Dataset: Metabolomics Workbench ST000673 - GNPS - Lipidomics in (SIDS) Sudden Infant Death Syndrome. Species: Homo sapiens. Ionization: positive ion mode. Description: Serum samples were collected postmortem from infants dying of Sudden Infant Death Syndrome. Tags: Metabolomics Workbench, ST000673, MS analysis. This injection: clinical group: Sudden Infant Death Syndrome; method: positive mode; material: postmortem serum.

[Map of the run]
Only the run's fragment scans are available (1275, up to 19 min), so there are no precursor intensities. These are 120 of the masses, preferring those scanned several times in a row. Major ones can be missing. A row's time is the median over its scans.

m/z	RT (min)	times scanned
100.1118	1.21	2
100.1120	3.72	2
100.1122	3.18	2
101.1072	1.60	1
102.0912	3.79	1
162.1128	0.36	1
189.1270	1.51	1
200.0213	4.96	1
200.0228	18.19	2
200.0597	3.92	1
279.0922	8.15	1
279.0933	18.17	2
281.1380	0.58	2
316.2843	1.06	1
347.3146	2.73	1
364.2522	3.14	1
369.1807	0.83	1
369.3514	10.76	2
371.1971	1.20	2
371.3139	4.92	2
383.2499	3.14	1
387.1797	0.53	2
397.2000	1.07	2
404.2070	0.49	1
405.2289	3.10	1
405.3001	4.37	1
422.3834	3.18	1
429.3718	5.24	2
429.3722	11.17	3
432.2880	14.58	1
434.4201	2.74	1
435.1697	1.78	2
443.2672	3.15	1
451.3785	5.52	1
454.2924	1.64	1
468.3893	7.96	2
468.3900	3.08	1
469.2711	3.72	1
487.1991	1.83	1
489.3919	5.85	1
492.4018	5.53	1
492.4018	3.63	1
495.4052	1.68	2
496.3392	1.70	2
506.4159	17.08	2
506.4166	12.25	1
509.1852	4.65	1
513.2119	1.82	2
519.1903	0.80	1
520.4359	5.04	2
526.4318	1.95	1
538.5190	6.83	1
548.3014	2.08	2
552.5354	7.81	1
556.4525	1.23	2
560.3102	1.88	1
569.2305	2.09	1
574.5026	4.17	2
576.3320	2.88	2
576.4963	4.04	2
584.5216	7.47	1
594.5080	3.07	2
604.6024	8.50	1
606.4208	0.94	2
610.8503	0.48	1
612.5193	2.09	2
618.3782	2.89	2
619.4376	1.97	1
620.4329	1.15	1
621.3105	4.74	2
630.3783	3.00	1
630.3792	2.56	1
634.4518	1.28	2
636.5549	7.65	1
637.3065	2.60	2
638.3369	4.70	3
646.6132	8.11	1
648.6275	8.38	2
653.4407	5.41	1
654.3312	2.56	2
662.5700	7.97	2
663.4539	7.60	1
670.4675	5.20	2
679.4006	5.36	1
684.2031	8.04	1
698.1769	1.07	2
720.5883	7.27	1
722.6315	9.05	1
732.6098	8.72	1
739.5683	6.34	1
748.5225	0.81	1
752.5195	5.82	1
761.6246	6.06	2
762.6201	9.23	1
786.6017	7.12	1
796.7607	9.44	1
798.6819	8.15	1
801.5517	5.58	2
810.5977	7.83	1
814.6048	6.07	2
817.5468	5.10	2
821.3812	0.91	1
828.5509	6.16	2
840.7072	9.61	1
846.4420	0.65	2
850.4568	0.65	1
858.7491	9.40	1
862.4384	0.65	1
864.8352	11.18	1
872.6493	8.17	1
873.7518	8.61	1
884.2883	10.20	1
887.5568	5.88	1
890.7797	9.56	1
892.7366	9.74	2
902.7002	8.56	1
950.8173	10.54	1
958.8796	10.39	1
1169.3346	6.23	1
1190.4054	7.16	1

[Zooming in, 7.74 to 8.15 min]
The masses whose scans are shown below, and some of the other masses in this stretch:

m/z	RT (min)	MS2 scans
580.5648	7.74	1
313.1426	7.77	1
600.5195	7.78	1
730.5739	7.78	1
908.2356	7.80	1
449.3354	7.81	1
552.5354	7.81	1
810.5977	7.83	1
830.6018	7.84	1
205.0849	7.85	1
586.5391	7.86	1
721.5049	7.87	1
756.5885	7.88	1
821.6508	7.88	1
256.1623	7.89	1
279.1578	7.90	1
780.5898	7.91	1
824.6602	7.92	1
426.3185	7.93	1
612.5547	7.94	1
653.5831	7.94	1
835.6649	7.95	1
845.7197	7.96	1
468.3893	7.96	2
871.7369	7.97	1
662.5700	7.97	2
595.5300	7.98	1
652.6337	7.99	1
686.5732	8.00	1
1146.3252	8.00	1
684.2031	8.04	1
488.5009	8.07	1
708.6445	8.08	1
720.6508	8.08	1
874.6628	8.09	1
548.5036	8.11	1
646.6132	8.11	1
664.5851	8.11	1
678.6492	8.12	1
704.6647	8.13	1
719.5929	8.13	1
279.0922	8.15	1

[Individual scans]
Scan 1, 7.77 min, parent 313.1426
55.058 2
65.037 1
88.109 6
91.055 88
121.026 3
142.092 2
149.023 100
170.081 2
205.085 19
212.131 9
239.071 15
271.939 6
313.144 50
Likely Benzyl butyl phthalate, CCCCOC(=O)c1ccccc1C(=O)OCc1ccccc1 or a close isomer (C19H20O4, [M+H]+). (p = 0.81).
Chance of each structure for C19H20O4 [M+H]+: Benzyl butyl phthalate, CCCCOC(=O)c1ccccc1C(=O)OCc1ccccc1 (45%) | none of these (55%)
Peaks: m/z 91.055 C7H7+ | m/z 149.023 C8H5O3+ | m/z 239.071 C15H11O3+ | m/z 313.144 C19H21O4+ (precursor)

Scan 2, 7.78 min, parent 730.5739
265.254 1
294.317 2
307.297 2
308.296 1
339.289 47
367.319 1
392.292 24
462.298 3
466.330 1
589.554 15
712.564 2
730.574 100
A weak lead: PE O-36:2, C41H80NO7P, [M+H]+. (p = 0.55).
Peaks: m/z 339.289 C21H39O3+ | m/z 392.292 C20H43NO4P+ | m/z 462.298 C23H45NO6P+ | m/z 589.554 C39H73O3+ | m/z 712.564 C41H79NO6P+ | m/z 730.574 C41H81NO7P+ (precursor)

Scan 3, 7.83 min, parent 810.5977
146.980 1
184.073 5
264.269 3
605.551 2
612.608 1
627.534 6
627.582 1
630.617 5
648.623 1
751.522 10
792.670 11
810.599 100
Ion formula probably C46H85NO8P+. (p = 0.78). Class: Glycerophospholipids. Another ion of the same compound would help confirm this.
Peaks: m/z 184.073 C5H15NO4P+ | m/z 264.269 C18H34N+ | m/z 605.551 C39H73O4+ | m/z 612.608 C42H78NO+ | m/z 627.534 C41H71O4+ | m/z 627.582 C39H80O3P+ | m/z 630.617 C42H80NO2+ | m/z 810.599 C46H85NO8P+ (precursor)

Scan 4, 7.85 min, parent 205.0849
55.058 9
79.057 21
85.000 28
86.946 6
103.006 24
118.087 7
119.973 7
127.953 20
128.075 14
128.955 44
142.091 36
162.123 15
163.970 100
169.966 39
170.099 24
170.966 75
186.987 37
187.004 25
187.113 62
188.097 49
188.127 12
No confident formula. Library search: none.

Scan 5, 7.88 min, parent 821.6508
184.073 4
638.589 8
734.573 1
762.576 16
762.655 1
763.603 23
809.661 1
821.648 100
Probably SM 41:2;O2, C46H91N2O6P, as [M+Na]+. (p = 0.90).
Peaks: m/z 638.589 C43H76NO2+ | m/z 762.576 C43H82NNaO6P+ | m/z 763.603 C44H85NaO6P+ | m/z 821.648 C46H91N2NaO6P+ (precursor)

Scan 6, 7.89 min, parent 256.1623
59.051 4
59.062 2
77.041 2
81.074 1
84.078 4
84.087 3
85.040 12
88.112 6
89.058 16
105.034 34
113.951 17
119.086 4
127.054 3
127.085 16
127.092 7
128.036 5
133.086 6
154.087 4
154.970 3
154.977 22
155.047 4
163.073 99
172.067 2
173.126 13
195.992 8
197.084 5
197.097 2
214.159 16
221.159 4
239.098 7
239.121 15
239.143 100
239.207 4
Small ions: 133.086 C6H13O3+, 88.112 C5H14N+. No confident formula. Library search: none.

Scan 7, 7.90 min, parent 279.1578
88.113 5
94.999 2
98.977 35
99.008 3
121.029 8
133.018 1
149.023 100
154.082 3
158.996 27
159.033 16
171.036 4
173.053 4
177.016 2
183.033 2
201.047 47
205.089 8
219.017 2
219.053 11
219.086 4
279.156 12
Probably not a sample metabolite as such: calcium adduct ion, CaC10H27N2O4+. (p = 0.73)

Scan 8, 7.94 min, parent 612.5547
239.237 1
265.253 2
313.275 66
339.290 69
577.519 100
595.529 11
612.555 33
Lipid: DG 16:0_18:1 (C37H70O5, [M+NH4]+).
Peaks: m/z 313.275 C19H37O3+ | m/z 339.290 C21H39O3+ | m/z 577.519 C37H69O4+ | m/z 595.529 C37H71O5+ | m/z 612.555 C37H74NO5+ (precursor)

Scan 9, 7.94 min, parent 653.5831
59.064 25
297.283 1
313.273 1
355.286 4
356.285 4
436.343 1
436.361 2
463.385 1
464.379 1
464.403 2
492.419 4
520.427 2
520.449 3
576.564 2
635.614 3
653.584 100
Ion formula C39H77N2O5+; adduct and structure open. Another ion of the same compound would help confirm this.

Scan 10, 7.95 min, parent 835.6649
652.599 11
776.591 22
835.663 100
Ion C47H93N2NaO6P+, likely [M+Na]+ of C47H93N2O6P; structure open. (p = 0.75).
Peaks: m/z 776.591 C44H84NNaO6P+ | m/z 835.663 C47H93N2NaO6P+ (precursor)

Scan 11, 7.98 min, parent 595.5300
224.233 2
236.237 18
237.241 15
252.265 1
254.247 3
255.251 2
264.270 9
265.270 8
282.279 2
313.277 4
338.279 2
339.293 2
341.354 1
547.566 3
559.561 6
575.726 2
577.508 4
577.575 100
Comes out with scan 8, and together they fit one molecule, C37H70O5, as [M+NH4]+ there and [M+H]+ here. So this ion is probably C37H71O5+.

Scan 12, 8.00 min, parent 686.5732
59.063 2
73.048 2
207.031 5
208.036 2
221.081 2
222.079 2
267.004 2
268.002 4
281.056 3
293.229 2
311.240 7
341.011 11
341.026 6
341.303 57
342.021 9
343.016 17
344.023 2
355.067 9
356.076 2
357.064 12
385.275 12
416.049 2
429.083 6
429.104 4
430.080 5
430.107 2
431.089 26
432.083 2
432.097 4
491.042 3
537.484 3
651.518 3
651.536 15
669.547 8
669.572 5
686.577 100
Ion formula C43H76NO5+; adduct and structure open.

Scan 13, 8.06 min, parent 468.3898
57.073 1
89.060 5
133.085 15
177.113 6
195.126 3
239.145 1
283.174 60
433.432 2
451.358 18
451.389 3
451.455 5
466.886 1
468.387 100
Tentatively Hexaethylene glycol monododecyl ether, CCCCCCCCCCCCOCCOCCOCCOCCOCCOCCO or a related isomer (C24H50O7, [M+NH4]+). (p = 0.51). Class: Organooxygen compounds.
Chance of each structure for C24H50O7 [M+NH4]+: Hexaethylene glycol monododecyl ether, CCCCCCCCCCCCOCCOCCOCCOCCOCCOCCO (28%) | CCCCCCCCCCC(C)OCCOCCOCCOCCOCCOCCO (in silico) (4%) | CCCCCCCC(CCCC)OCCOCCOCCOCCOCCOCCO (3%) | none of these (65%)
Peaks: m/z 283.174 C12H27O7+ | m/z 468.387 C24H54NO7+ (precursor)

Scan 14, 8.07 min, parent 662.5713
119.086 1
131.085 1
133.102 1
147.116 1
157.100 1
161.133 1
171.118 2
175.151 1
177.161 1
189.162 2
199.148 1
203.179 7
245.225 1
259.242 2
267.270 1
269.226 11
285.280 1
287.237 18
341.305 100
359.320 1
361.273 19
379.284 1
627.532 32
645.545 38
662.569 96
diacylglycerol; DG 18:0_20:4; C41H72O5; [M+NH4]+.
Peaks: m/z 203.179 C15H23+ | m/z 269.226 C20H29+ | m/z 287.237 C20H31O+ | m/z 341.305 C21H41O3+ | m/z 361.273 C23H37O3+ | m/z 627.532 C41H71O4+ | m/z 645.545 C41H73O5+ | m/z 662.569 C41H76NO5+ (precursor)

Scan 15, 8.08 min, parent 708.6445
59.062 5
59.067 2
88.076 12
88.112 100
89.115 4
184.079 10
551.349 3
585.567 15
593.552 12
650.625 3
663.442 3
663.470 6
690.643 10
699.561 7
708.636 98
Small ions: 88.112 C5H14N+, 88.076 C4H10NO+. No confident formula. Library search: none.

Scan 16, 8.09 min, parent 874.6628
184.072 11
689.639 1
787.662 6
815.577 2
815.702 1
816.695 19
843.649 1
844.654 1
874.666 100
ether phosphatidylcholine; PC O-44:7; C52H92NO7P; [M+H]+.
Peaks: m/z 184.072 C5H15NO4P+ | m/z 874.666 C52H93NO7P+ (precursor)

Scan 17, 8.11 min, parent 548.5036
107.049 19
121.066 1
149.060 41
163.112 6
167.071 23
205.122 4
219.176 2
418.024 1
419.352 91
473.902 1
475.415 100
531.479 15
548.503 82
Likely Irganox 1076, CCCCCCCCCCCCCCCCCCOC(=O)CCc1cc(C(C)(C)C)c(O)c(C(C)(C)C)c1 or a close isomer (C35H62O3, [M+NH4]+). (p = 0.87). Class: Fatty Acyls.
Chance of each structure for C35H62O3 [M+NH4]+: Irganox 1076, CCCCCCCCCCCCCCCCCCOC(=O)CCc1cc(C(C)(C)C)c(O)c(C(C)(C)C)c1 (39%) | octadecyl 3-(2,3-ditert-butyl-4-hydroxyphenyl)propanoate, CCCCCCCCCCCCCCCCCCOC(=O)CCc1ccc(O)c(C(C)(C)C)c1C(C)(C)C (3%) | none of these (58%)
Peaks: m/z 107.049 C7H7O+ | m/z 149.060 C9H9O2+ | m/z 163.112 C11H15O+ | m/z 167.071 C9H11O3+ | m/z 419.352 C27H47O3+ | m/z 475.415 C31H55O3+ | m/z 531.479 C35H63O3+ | m/z 548.503 C35H66NO3+ (precursor)

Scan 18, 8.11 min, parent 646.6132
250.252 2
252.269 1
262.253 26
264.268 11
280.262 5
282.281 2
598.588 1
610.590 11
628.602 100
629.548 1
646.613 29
Ion C42H80NO3+, likely [M+H]+ of C42H79NO3; structure open. (p = 0.99). Class: Sphingolipids.
Peaks: m/z 262.253 C18H32N+ | m/z 264.268 C18H34N+ | m/z 610.590 C42H76NO+ | m/z 628.602 C42H78NO2+ | m/z 646.613 C42H80NO3+ (precursor)

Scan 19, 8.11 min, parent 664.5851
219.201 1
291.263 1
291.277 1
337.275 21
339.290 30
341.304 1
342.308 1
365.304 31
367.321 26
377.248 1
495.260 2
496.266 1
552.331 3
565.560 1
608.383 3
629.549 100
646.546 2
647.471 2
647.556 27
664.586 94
Lipid: DG 38:3 (C41H74O5, [M+NH4]+).
Peaks: m/z 337.275 C21H37O3+ | m/z 339.290 C21H39O3+ | m/z 365.304 C23H41O3+ | m/z 367.321 C23H43O3+ | m/z 629.549 C41H73O4+ | m/z 664.586 C41H78NO5+ (precursor)

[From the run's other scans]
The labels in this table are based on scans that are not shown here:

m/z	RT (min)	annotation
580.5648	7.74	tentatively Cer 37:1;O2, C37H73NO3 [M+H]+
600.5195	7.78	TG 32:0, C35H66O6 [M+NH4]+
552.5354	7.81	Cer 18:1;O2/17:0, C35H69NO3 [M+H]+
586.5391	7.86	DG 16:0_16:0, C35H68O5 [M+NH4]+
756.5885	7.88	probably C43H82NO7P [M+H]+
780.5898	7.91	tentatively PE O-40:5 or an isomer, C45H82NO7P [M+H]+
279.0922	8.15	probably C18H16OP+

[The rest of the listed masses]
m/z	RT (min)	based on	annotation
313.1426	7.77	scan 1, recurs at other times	likely Benzyl butyl phthalate or an isomer, C19H20O4 [M+H]+, usually a lab contaminant (perhaps background, or a peak's tail)
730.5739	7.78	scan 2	tentatively PE O-36:2, C41H80NO7P [M+H]+
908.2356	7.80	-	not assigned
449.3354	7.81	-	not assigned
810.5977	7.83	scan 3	tentatively C46H85NO8P+
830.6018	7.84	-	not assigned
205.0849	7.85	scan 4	not assigned
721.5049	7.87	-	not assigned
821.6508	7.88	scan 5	likely SM 41:2;O2, C46H91N2O6P [M+Na]+
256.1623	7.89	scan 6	not assigned
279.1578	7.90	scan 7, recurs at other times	probably a calcium adduct ion (perhaps background, or a peak's tail)
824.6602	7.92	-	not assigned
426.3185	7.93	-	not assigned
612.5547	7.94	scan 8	DG 16:0_18:1, C37H70O5 [M+NH4]+
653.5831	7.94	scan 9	probably C39H77N2O5+
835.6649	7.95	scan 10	probably C47H93N2O6P [M+Na]+
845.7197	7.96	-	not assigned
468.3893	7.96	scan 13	tentatively Hexaethylene glycol monododecyl ether or an isomer, C24H50O7 [M+NH4]+, usually a lab contaminant
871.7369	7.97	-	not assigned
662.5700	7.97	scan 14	DG 18:0_20:4, C41H72O5 [M+NH4]+
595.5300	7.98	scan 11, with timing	probably [M+H]+ of the molecule that gives 612.5547 (DG 16:0_18:1)
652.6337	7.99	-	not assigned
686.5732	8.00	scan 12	probably C43H76NO5+
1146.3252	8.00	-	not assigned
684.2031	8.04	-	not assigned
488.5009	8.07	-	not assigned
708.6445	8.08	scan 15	not assigned
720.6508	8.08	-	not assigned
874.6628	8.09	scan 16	PC O-44:7, C52H92NO7P [M+H]+
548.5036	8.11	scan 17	likely Irganox 1076 or an isomer, C35H62O3 [M+NH4]+, usually a lab contaminant
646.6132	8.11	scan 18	probably C42H79NO3 [M+H]+
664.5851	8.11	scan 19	DG 38:3, C41H74O5 [M+NH4]+
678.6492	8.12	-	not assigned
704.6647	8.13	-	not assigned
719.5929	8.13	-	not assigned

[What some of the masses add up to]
- At 7.94 min, 2 masses probably come from one molecule, DG 16:0_18:1 (C37H70O5): 612.5547 [M+NH4]+ and 595.5300 [M+H]+.